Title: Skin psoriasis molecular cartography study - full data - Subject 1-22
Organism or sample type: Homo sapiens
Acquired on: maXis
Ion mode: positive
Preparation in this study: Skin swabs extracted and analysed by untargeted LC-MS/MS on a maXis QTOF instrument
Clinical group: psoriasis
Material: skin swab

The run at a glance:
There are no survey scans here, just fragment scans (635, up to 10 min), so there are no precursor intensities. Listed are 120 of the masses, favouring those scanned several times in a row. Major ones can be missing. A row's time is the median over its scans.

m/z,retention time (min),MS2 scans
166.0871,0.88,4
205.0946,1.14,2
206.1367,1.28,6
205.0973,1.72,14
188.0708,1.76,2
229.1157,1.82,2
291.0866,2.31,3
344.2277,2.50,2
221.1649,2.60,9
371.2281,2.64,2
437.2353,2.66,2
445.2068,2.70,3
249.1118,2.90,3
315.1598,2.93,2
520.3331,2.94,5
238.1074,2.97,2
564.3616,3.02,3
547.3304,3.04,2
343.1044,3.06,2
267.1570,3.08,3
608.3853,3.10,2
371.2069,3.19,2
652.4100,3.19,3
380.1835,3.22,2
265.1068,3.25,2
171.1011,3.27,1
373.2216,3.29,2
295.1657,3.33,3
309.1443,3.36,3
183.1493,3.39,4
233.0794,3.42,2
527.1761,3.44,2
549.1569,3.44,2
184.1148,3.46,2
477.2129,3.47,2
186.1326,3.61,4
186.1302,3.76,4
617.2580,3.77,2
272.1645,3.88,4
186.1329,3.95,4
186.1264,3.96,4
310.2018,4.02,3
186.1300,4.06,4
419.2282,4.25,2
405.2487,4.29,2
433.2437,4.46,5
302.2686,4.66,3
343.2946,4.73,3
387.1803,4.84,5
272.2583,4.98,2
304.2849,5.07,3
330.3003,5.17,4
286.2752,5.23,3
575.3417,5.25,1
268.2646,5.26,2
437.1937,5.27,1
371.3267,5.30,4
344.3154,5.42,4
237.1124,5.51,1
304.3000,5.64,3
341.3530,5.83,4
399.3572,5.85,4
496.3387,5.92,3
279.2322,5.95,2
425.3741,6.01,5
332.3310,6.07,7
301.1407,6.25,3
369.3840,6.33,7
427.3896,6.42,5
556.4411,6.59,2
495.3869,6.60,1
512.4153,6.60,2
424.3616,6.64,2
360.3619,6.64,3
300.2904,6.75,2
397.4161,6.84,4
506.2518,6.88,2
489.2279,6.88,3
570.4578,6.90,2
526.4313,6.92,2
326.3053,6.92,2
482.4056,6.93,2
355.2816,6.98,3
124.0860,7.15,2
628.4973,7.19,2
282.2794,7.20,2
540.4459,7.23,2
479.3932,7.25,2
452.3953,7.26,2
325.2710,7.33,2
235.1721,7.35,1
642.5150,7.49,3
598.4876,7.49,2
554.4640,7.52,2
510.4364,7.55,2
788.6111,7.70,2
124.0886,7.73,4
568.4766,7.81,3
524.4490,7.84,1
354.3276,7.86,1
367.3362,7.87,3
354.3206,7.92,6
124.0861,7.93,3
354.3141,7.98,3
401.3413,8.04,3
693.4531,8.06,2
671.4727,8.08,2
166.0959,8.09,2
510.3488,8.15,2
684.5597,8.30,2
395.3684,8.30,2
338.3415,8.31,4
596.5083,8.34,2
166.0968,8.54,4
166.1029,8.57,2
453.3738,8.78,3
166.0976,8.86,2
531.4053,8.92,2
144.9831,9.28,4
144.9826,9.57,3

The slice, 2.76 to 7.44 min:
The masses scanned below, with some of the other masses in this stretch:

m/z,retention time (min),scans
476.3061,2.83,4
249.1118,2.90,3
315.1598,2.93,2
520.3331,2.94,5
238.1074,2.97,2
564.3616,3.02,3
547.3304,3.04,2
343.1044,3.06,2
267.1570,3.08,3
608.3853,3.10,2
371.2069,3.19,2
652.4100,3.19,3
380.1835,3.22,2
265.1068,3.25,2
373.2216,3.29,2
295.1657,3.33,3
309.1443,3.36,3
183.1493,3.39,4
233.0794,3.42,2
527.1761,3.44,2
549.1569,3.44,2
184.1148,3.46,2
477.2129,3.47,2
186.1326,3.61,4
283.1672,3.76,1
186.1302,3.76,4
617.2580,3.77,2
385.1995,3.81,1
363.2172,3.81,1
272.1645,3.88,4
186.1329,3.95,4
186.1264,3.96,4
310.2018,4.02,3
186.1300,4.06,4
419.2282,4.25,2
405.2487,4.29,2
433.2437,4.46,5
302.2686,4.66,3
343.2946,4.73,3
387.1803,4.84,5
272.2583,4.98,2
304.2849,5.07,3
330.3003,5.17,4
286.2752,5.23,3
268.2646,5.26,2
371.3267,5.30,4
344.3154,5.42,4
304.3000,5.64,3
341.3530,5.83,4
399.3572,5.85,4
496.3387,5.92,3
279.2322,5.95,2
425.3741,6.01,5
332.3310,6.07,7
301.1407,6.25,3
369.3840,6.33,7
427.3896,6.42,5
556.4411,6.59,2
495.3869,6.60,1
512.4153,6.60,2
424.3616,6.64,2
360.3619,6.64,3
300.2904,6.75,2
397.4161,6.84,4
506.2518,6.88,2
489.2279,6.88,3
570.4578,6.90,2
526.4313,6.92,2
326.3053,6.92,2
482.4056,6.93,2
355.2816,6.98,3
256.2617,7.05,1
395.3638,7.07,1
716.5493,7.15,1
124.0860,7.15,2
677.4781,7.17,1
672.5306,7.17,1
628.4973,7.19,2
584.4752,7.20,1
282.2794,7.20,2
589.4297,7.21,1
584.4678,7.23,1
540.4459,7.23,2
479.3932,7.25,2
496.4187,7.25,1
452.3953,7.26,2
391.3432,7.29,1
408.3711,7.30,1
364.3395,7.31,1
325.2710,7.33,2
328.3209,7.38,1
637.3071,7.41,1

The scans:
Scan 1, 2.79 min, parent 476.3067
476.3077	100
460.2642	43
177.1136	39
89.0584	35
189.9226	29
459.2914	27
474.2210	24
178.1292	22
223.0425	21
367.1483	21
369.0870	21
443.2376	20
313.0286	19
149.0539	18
Best ion formula, uncertain: C20H46NO11+. Much of the strong signal is not assigned to this ion.

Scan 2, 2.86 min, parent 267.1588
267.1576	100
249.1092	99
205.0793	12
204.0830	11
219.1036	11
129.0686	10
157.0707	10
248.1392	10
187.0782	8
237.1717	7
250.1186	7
The ion is C13H24NaO4+. Much of the strong signal is not assigned to this ion.

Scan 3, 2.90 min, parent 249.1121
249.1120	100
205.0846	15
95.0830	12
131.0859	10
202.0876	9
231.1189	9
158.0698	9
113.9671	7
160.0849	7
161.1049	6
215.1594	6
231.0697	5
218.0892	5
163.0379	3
Best ion formula, uncertain: C14H17O4+.

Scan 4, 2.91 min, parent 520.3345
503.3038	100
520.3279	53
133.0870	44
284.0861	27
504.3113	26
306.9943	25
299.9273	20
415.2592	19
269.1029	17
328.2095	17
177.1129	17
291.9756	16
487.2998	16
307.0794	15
The ion is C22H50NO12+. This scan alone may not settle the call.

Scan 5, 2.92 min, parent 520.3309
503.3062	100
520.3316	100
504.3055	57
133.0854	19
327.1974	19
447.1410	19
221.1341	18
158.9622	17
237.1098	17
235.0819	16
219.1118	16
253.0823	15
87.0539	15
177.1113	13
The ion is C22H50NO12+. This scan alone may not settle the call.

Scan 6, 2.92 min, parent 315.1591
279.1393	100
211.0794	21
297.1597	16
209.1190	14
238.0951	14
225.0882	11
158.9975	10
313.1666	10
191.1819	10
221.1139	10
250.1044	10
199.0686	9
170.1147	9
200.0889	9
Best ion formula, uncertain: C19H23O4+. Estimated probability 0.83.
Peak assignments: 279.1393: C19H19O2+

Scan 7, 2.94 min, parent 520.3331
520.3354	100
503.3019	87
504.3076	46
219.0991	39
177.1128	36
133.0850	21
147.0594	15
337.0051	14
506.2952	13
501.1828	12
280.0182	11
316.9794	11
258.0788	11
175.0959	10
The ion is C22H50NO12+. This scan alone may not settle the call.

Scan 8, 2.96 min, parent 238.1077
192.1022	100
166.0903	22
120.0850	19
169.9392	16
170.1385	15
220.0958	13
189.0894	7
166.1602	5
Ion C12H16NO4+, likely [M+H]+ of C12H15NO4; structure open. Estimated probability 0.92. Likely class: Carboxylic acids and derivatives. This scan alone may not settle the call.
Peak assignments: 220.0958: C12H14NO3+ | 192.1022: C11H14NO2+
Chance of each structure for C12H15NO4 [M+H]+: N-lactoyl-phenylalanine, CC(O)C(=O)NC(Cc1ccccc1)C(=O)O (29%) | 3-hydroxypropionyl phenylalanine, O=C(CCO)NC(Cc1ccccc1)C(=O)O (5%) | not listed (66%)

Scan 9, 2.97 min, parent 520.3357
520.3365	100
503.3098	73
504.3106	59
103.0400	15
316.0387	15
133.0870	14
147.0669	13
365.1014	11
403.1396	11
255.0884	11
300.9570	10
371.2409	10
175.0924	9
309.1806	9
The ion is C22H50NO12+. This scan alone may not settle the call.

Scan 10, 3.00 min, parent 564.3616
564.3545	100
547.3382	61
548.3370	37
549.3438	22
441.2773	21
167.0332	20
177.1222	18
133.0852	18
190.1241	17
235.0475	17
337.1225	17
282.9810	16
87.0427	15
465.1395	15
The ion is C24H54NO13+. This scan alone may not settle the call.

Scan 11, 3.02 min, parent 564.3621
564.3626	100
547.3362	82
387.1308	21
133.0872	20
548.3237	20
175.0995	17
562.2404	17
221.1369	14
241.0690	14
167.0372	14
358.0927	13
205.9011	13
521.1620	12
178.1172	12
Best ion formula, uncertain: C24H54NO13+. This scan alone may not settle the call.

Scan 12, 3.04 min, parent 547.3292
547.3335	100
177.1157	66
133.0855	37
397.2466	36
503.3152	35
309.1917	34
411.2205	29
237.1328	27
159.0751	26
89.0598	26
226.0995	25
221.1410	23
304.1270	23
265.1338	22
Best ion formula, uncertain: C24H51O13+. This scan alone may not settle the call. Much of the strong signal is not assigned to this ion.

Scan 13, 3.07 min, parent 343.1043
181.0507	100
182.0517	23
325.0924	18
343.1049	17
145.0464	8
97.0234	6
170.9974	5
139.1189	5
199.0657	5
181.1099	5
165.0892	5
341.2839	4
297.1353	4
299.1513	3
The ion is C15H19O9+. This scan alone may not settle the call. Estimated probability 0.94.
Peak assignments: 343.1049: C15H19O9+ precursor | 325.0924: C15H17O8+ | 181.0507: C9H9O4+
Chance of each structure for C15H20O10 [M+H-H2O]+: COc1cc(C(=O)OCC2OC(O)C(O)C(O)C2O)cc(OC)c1O (25%) | Benzoic acid + 1O, 2MeO, O-Hex, COc1cc(C(=O)OC2OC(CO)C(O)C(O)C2O)cc(OC)c1O (5%) | not listed (70%)

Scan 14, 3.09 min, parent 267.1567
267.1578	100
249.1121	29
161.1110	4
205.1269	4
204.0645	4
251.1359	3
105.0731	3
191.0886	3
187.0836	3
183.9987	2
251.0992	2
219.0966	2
Best ion formula, uncertain: C15H23O4+. This scan alone may not settle the call.

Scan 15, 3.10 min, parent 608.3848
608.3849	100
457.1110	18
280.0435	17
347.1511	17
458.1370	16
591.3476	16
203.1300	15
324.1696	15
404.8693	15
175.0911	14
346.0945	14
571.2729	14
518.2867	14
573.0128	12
The ion is C26H58NO14+. This scan alone may not settle the call.

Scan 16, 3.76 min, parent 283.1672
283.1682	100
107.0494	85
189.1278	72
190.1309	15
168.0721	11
Best ion formula, uncertain: C19H23O2+. This scan alone may not settle the call. Estimated probability 0.72.
Peak assignments: 283.1682: C19H23O2+ precursor | 189.1278: C13H17O+ | 107.0494: C7H7O+

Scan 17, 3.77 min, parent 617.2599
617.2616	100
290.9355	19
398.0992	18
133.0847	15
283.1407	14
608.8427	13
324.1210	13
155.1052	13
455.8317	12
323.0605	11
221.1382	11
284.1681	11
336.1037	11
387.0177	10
Best ion formula, uncertain: C30H42NaO12+. This scan alone may not settle the call.

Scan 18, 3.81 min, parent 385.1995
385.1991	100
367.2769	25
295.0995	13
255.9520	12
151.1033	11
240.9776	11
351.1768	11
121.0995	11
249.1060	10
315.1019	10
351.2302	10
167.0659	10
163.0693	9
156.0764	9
Best ion formula, uncertain: C21H30NaO5+. This ion alone may not settle the call. Much of the strong signal is not assigned to this ion.

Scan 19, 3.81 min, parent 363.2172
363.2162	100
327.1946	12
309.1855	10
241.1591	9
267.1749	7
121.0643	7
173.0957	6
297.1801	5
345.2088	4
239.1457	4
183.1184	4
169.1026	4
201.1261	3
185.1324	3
Likely Hydrocortisone, CC12CCC(=O)C=C1CCC1C2C(O)CC2(C)C1CCC2(O)C(=O)CO or a close isomer (C21H30O5, [M+H]+). Estimated probability 0.89. Likely class: Steroids and steroid derivatives.
Peak assignments: 363.2162: C21H31O5+ precursor | 327.1946: C21H27O3+ | 309.1855: C21H25O2+ | 267.1749: C19H23O+ | 241.1591: C17H21O+ | 201.1261: C14H17O+ | 185.1324: C14H17+ | 173.0957: C12H13O+ | 121.0643: C8H9O+
Chance of each structure for C21H30O5 [M+H]+: Hydrocortisone, CC12CCC(=O)C=C1CCC1C2C(O)CC2(C)C1CCC2(O)C(=O)CO (34%) | 18-hydroxycorticosterone, CC12CCC(=O)C=C1CCC1C2C(O)CC2(CO)C(C(=O)CO)CCC12 (16%) | CC12CCC(=O)C=C1CCC1C2C(=O)CC2(C)C1CCC2(O)C(O)CO (9%) | CC12CCC(=O)C=C1C(O)CC1C2CCC2(C)C1CCC2(O)C(=O)CO (9%) | 17,19,21-Trihydroxypregn-4-ene-3,20-dione, CC12CCC3C(CCC4=CC(=O)CCC43CO)C1CCC2(O)C(=O)CO (5%) | not listed (27%)

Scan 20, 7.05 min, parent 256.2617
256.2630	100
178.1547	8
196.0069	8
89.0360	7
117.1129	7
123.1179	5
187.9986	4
Best ion formula, uncertain: C16H34NO+. This scan alone may not settle the call.

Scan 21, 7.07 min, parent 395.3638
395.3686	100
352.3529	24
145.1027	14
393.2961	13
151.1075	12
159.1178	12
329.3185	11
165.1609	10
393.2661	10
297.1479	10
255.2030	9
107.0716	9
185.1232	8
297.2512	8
Best ion formula, uncertain: C29H47+. This scan alone may not settle the call.

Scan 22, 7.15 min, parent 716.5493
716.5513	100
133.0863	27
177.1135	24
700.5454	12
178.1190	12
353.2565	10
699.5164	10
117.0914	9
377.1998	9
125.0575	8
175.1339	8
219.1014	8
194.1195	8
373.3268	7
Best ion formula, uncertain: C36H78NO12+. Estimated probability 0.58.
Peak assignments: 716.5513: C36H78NO12+ precursor | 353.2565: C20H35NO4+• | 219.1014: C13H15O3+ | 177.1135: C11H15NO+• | 175.1339: C9H19O3+ | 133.0863: C6H13O3+ | 117.0914: C6H13O2+

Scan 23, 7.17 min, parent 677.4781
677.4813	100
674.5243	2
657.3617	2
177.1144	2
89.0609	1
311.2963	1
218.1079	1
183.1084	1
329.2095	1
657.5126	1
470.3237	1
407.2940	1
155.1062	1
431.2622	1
Best ion formula, uncertain: C34H70NaO11+. This ion alone may not settle the call.

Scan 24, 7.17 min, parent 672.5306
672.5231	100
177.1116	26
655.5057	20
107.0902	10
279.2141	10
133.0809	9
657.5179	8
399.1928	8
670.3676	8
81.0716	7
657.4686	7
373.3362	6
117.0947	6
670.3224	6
Best ion formula, uncertain: C34H74NO11+. This scan alone may not settle the call.

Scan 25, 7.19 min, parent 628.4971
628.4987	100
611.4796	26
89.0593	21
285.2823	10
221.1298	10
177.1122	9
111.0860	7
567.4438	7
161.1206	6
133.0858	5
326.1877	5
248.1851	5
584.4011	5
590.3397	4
Best ion formula, uncertain: C32H70NO10+.

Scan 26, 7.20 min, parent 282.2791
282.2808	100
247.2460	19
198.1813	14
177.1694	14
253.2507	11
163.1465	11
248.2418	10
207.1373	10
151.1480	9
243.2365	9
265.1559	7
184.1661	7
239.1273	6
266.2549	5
Best ion formula, uncertain: C18H36NO+.

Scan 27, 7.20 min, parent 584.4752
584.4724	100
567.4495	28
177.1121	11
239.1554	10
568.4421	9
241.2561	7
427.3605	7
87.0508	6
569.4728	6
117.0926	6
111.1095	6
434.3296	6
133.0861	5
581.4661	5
Best ion formula, uncertain: C30H66NO9+. This scan alone may not settle the call.

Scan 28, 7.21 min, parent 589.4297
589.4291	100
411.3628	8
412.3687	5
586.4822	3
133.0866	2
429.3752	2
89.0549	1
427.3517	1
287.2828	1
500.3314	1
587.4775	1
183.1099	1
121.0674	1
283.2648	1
Best ion formula, uncertain: C30H62NaO9+. This ion alone may not settle the call.

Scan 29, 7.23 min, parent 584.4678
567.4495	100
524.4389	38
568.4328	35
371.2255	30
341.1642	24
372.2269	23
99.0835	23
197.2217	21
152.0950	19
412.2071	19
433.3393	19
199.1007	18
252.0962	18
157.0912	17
Best ion formula, uncertain: C30H66NO9+. This scan alone may not settle the call.

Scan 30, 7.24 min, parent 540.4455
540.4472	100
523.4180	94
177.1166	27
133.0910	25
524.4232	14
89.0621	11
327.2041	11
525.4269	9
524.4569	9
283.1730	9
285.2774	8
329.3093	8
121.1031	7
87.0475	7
Ion C28H62NO8+, likely [M+NH4]+ of C28H58O8; structure open. This scan alone may not settle the call. Estimated probability 0.70.
Peak assignments: 540.4472: C28H62NO8+ precursor | 523.4180: C28H59O8+ | 285.2774: C18H37O2+ | 283.1730: C12H27O7+
Chance of each structure for C28H58O8 [M+NH4]+: CCCCCCCCCCCCCCOCCOCCOCCOCCOCCOCCOCCO (24%) | not listed (76%)

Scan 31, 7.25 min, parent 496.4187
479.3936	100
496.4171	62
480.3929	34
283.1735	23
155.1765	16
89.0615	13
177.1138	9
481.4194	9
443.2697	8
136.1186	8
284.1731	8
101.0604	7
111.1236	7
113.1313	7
Best ion formula, uncertain: C26H58NO7+. This ion alone may not settle the call. Estimated probability 0.58.
Peak assignments: 496.4171: C26H58NO7+ precursor | 479.3936: C26H55O7+ | 283.1735: C12H27O7+ | 113.1313: C8H17+ | 101.0604: C5H9O2+

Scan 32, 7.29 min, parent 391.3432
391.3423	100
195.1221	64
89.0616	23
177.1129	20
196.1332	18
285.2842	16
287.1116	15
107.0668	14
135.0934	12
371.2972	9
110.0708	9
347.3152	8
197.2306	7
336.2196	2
Best ion formula, uncertain: C22H47O5+.

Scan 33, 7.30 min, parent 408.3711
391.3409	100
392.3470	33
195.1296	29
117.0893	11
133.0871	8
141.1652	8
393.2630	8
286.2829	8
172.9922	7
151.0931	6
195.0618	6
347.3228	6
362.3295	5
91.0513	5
Ion C22H50NO5+, likely [M+NH4]+ of C22H46O5; structure open. This scan alone may not settle the call. Estimated probability 0.73.
Peak assignments: 391.3409: C22H47O5+
Chance of each structure for C22H46O5 [M+NH4]+: 2-[2-[2-(2-tetradecoxyethoxy)ethoxy]ethoxy]ethanol, CCCCCCCCCCCCCCOCCOCCOCCOCCO (33%) | not listed (67%)

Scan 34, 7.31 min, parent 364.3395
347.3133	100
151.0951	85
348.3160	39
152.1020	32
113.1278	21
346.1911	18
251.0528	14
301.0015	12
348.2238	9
Best ion formula, uncertain: C20H46NO4+. This scan alone may not settle the call.

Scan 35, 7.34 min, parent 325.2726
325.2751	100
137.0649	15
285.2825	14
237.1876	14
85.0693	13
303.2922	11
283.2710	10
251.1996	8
Best ion formula, uncertain: C20H37O3+. This scan alone may not settle the call.

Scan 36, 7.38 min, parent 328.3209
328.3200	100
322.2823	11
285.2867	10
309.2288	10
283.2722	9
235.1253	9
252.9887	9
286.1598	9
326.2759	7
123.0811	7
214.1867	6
Best ion formula, uncertain: C20H42NO2+.

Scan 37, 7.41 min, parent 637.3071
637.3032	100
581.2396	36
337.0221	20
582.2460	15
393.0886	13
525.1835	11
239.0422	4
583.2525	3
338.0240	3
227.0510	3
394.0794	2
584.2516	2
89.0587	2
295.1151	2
Best ion formula, uncertain: C33H51O8P2+. Estimated probability 0.58.
Peak assignments: 637.3032: C33H51O8P2+ precursor | 582.2460: C29H44O8P2+• | 581.2396: C29H43O8P2+ | 525.1835: C25H35O8P2+ | 393.0886: C15H23O8P2+
Chance of each structure for C33H50O8P2 [M+H]+: CC(C)(C)c1ccc(OP2(=O)OCC3(CO2)COP(=O)(Oc2ccc(C(C)(C)C)cc2C(C)(C)C)OC3)c(C(C)(C)C)c1 (47%) | not listed (53%)

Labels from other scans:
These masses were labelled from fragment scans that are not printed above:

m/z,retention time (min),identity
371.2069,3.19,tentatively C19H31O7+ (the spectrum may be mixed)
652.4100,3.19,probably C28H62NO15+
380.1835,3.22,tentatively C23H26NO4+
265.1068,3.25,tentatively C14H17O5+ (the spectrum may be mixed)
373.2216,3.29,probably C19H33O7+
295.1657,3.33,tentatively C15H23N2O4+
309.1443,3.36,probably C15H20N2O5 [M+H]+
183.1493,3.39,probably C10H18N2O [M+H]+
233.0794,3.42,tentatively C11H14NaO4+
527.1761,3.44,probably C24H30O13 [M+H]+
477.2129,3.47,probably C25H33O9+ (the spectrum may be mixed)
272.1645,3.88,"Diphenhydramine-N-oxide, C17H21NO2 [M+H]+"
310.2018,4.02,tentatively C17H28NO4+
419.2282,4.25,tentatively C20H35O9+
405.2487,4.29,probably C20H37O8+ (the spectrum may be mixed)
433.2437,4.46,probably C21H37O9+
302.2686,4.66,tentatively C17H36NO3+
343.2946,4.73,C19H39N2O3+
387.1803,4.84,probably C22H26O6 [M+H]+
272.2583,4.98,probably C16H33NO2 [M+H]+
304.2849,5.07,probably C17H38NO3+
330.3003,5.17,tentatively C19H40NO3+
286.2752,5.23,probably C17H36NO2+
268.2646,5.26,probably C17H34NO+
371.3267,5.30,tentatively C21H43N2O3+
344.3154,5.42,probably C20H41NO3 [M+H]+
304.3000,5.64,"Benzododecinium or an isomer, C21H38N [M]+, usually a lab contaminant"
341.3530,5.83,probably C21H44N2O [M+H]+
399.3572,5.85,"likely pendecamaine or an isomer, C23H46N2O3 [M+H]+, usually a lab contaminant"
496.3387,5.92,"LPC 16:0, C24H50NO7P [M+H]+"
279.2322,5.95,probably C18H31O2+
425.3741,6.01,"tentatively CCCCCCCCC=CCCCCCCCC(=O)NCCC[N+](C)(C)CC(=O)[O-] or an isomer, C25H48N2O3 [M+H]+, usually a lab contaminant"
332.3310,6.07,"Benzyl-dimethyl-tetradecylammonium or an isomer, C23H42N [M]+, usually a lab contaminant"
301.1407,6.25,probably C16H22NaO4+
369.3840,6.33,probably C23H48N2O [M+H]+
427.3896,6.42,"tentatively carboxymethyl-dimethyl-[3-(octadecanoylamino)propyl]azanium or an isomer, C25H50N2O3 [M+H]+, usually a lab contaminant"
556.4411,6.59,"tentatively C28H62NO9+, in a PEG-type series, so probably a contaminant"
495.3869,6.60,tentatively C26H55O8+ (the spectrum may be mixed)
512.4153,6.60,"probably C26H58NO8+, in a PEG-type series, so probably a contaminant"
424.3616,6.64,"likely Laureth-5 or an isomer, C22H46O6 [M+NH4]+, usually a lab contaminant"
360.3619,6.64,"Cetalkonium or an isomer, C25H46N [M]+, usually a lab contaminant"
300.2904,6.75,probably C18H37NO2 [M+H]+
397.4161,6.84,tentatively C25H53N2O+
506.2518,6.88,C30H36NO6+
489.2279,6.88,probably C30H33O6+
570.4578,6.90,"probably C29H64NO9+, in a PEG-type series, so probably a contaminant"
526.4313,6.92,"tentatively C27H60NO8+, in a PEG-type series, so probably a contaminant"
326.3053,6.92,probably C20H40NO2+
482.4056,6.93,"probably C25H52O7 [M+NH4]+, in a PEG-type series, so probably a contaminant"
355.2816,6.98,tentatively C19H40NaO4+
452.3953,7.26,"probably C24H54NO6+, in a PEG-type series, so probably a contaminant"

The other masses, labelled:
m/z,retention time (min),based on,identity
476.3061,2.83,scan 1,tentatively C20H46NO11+ (the spectrum may be mixed)
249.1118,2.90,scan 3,tentatively C14H17O4+
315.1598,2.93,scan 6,tentatively C19H23O4+
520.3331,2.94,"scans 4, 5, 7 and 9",probably C22H50NO12+
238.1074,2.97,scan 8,probably C12H15NO4 [M+H]+
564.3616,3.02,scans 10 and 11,probably C24H54NO13+
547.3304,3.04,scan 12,tentatively C24H51O13+ (the spectrum may be mixed)
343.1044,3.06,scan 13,probably C15H19O9+
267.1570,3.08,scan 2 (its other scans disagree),probably C13H24NaO4+ (the spectrum may be mixed)
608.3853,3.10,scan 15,probably C26H58NO14+
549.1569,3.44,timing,probably [M+Na]+ of the molecule that gives 527.1761 (C24H30O13)
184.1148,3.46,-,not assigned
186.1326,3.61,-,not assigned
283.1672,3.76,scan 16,tentatively C19H23O2+
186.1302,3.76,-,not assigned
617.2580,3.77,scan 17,tentatively C30H42NaO12+
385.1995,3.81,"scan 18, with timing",probably [M+Na]+ of the molecule that gives 363.2172 (likely Hydrocortisone or an isomer)
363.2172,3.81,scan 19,"likely Hydrocortisone or an isomer, C21H30O5 [M+H]+"
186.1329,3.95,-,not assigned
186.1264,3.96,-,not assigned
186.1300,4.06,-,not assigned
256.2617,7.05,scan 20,tentatively C16H34NO+
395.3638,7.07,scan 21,tentatively C29H47+
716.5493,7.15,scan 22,tentatively C36H78NO12+
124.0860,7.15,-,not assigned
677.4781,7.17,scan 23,tentatively C34H70NaO11+
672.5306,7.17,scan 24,tentatively C34H74NO11+
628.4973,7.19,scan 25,"tentatively C32H70NO10+, in a PEG-type series, so probably a contaminant"
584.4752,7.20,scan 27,"tentatively C30H66NO9+, in a PEG-type series, so probably a contaminant"
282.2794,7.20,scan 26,tentatively C18H36NO+
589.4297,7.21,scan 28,tentatively C30H62NaO9+
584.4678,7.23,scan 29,"tentatively C30H66NO9+, in a PEG-type series, so probably a contaminant"
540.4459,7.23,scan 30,"probably C28H58O8 [M+NH4]+, in a PEG-type series, so probably a contaminant"
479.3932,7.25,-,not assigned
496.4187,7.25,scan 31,"tentatively C26H58NO7+, in a PEG-type series, so probably a contaminant"
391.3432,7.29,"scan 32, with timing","probably [M+H]+ of the molecule that gives 408.3711 (C22H46O5), in a PEG-type series, so probably a contaminant"
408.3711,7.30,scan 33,"probably C22H46O5 [M+NH4]+, in a PEG-type series, so probably a contaminant"
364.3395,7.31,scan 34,tentatively C20H46NO4+
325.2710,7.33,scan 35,tentatively C20H37O3+
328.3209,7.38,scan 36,tentatively C20H42NO2+
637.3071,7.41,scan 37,tentatively C33H51O8P2+

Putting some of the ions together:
- At 3.44 min, 2 masses probably come from one molecule, C24H30O13: 527.1761 [M+H]+ and 549.1569 [M+Na]+.
- At 3.81 min, 2 masses probably come from one molecule, likely Hydrocortisone or an isomer (C21H30O5): 363.2172 [M+H]+ and 385.1995 [M+Na]+.
- At 7.30 min, 2 masses probably come from one molecule, C22H46O5, in a PEG-type series, so probably a contaminant: 408.3711 [M+NH4]+ and 391.3432 [M+H]+.